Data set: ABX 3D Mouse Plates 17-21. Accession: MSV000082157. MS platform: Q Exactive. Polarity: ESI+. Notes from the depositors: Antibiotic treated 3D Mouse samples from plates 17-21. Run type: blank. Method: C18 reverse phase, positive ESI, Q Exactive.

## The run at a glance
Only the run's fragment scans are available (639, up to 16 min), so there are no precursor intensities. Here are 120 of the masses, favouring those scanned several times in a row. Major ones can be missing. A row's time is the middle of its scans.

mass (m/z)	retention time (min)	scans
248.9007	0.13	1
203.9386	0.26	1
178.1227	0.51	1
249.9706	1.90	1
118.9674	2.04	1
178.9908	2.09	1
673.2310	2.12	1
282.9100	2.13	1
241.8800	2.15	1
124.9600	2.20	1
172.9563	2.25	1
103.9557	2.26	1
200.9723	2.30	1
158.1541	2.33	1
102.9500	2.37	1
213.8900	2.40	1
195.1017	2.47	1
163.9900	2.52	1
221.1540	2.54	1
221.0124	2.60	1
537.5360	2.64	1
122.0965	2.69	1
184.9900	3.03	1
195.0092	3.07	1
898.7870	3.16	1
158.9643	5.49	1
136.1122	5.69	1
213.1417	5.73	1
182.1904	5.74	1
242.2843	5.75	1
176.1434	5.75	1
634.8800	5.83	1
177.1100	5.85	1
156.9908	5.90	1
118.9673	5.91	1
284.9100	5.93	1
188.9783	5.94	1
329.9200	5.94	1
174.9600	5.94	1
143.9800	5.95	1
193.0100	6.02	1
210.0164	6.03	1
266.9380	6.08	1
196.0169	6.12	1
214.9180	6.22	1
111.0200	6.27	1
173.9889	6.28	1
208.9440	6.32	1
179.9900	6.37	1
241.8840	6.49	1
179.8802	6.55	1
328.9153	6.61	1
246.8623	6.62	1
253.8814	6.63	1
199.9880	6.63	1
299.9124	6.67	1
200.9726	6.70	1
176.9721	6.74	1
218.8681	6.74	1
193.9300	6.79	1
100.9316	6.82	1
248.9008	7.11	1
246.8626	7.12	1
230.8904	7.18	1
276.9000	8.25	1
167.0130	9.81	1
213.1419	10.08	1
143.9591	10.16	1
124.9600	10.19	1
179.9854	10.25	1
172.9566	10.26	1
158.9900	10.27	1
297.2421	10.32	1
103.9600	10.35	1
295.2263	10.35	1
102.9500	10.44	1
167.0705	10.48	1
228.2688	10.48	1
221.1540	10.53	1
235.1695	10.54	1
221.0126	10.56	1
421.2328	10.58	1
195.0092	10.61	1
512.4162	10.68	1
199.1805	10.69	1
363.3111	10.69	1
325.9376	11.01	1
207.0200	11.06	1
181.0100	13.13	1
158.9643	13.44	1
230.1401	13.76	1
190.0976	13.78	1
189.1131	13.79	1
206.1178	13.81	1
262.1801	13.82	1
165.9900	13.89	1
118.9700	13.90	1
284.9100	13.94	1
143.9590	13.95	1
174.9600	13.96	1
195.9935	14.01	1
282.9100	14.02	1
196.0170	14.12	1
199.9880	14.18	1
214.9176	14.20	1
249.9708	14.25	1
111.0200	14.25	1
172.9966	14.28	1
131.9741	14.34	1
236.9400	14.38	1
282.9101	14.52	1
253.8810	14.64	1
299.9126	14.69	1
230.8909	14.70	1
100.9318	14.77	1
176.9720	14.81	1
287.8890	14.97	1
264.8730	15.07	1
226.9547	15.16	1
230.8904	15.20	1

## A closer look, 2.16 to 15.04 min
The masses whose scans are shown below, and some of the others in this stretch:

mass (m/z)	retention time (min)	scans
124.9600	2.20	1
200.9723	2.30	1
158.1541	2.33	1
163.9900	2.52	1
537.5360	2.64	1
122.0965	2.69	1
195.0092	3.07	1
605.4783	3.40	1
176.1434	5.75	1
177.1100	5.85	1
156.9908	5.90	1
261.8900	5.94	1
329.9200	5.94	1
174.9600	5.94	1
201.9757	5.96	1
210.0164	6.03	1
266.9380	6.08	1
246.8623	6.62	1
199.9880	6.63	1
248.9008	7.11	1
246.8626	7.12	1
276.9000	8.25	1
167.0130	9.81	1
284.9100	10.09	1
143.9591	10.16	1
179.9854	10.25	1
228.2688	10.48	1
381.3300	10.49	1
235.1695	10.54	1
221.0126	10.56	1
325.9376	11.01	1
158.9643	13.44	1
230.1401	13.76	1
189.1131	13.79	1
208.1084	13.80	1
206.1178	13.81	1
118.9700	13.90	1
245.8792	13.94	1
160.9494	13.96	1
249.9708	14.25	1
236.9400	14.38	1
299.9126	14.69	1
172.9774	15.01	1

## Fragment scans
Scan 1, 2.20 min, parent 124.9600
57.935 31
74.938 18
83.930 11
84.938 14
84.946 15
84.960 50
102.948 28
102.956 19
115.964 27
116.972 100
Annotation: Likely inorganic or metal-containing ion. Confidence 0.80.

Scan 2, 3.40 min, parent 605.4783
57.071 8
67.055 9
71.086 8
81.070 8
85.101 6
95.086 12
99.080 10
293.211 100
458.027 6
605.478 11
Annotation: Ion formula probably C37H65O6+. Confidence 0.85.
Peak assignments: 605.478: C37H65O6+ (precursor) | 293.211: C18H29O3+ | 99.080: C6H11O+ | 95.086: C7H11+ | 85.101: C6H13+ | 81.070: C6H9+ | 71.086: C5H11+ | 67.055: C5H7+ | 57.071: C4H9+

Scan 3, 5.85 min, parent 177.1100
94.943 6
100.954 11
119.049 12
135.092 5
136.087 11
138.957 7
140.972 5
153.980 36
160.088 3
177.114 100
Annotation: No confident match or formula.

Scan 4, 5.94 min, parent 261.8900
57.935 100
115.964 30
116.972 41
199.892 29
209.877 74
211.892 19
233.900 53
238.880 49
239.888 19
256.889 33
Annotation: Likely inorganic or metal-containing ion. Confidence 0.80.

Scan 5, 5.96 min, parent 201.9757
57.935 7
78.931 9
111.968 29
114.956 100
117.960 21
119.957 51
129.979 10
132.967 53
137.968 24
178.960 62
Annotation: Likely inorganic or metal-containing ion. Confidence 0.80.

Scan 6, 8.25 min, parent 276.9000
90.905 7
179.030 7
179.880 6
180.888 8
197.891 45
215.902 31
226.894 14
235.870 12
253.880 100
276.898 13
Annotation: Likely inorganic or metal-containing ion. Confidence 0.80.

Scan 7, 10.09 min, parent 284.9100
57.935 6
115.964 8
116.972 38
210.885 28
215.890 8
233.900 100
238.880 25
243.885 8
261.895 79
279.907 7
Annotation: Likely inorganic or metal-containing ion. Confidence 0.80.

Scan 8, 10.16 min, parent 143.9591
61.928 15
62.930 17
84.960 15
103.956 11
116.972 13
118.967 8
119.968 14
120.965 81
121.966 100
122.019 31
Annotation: Likely inorganic or metal-containing ion. Confidence 0.80.

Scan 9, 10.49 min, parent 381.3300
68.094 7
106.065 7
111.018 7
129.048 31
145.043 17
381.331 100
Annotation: Not annotated.

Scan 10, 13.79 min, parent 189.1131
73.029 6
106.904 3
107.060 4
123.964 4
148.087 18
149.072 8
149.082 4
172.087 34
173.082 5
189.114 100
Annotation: The ion is C10H13N4+. A better scan would help confirm this. Confidence 0.97.
Peak assignments: 189.114: C10H13N4+ (precursor) | 173.082: C9H9N4+ (CH4 lost) | 172.087: C10H10N3+ (NH3 lost) | 149.082: C7H9N4+ (C3H4 lost) | 148.087: C8H10N3+ (C2H3N lost) | 107.060: C6H7N2+ (C4H6N2 lost)

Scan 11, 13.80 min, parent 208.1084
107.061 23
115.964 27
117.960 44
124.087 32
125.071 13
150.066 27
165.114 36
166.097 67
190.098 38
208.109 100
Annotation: Ion formula probably C10H14N3O2+. Confidence 0.52.
Peak assignments: 208.109: C10H14N3O2+ (precursor) | 190.098: C10H12N3O+ (H2O lost) | 166.097: C8H12N3O+ (C2H2O lost) | 150.066: C7H8N3O+ (C3H6O lost) | 125.071: C6H9N2O+ (C4H5NO lost) | 124.087: C6H10N3+ (C4H4O2 lost) | 107.061: C6H7N2+ (C4H7NO2 lost)
Chance of each structure for C10H13N3O2 [M+H]+: N-(3-acetamido-5-aminophenyl)acetamide, CC(=O)Nc1cc(N)cc(NC(C)=O)c1 0.10 | N-(3-acetamido-4-aminophenyl)acetamide, CC(=O)Nc1ccc(N)c(NC(C)=O)c1 0.05 | N-(4-acetamido-3-aminophenyl)acetamide, CC(=O)Nc1ccc(NC(C)=O)c(N)c1 0.03 | not listed 0.82

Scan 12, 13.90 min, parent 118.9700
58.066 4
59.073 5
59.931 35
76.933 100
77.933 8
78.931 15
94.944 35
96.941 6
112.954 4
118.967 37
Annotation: Likely inorganic or metal-containing ion. Confidence 0.80.

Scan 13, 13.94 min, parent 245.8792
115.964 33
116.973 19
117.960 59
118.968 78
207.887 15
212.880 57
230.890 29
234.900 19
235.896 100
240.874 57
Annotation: Likely inorganic or metal-containing ion. Confidence 0.80.

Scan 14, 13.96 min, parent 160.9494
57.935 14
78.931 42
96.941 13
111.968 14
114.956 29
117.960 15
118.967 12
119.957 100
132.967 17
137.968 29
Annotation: Likely inorganic or metal-containing ion. Confidence 0.65.

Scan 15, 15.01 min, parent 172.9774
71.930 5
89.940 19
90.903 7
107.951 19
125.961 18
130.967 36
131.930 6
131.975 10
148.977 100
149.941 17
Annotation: Likely inorganic or metal-containing ion. Confidence 0.80.

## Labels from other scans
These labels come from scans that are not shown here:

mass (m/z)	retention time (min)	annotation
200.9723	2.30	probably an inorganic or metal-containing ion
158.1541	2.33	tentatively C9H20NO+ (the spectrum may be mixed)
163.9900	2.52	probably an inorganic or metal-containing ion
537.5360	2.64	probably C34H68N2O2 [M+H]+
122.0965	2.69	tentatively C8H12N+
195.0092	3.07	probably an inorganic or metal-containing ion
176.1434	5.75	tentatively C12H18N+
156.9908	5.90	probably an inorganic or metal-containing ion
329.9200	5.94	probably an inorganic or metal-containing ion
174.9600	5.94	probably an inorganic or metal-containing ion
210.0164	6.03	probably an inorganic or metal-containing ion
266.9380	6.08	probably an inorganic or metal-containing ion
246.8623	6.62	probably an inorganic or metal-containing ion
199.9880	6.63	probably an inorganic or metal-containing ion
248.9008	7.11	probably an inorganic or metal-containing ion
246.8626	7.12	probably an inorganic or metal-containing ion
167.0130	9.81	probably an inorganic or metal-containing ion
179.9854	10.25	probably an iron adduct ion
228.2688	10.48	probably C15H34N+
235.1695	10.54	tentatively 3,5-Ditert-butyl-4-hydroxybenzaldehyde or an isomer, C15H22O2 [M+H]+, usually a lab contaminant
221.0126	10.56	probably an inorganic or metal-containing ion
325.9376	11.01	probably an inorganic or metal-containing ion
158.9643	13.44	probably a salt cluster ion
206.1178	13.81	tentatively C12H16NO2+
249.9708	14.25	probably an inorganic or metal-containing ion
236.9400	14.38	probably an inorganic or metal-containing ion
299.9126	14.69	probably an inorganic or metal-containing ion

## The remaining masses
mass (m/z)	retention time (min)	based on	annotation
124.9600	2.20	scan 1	probably an inorganic or metal-containing ion
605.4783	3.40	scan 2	tentatively C37H65O6+
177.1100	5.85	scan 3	unknown
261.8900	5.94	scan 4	probably an inorganic or metal-containing ion
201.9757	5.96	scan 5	probably an inorganic or metal-containing ion
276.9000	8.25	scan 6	probably an inorganic or metal-containing ion
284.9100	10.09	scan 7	probably an inorganic or metal-containing ion
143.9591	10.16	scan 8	probably an inorganic or metal-containing ion
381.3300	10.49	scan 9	unknown
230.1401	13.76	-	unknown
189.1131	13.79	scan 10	probably C10H13N4+
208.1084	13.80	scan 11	tentatively C10H14N3O2+
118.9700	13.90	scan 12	probably an inorganic or metal-containing ion
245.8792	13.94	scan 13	probably an inorganic or metal-containing ion
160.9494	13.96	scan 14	probably an inorganic or metal-containing ion
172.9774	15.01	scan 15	probably an inorganic or metal-containing ion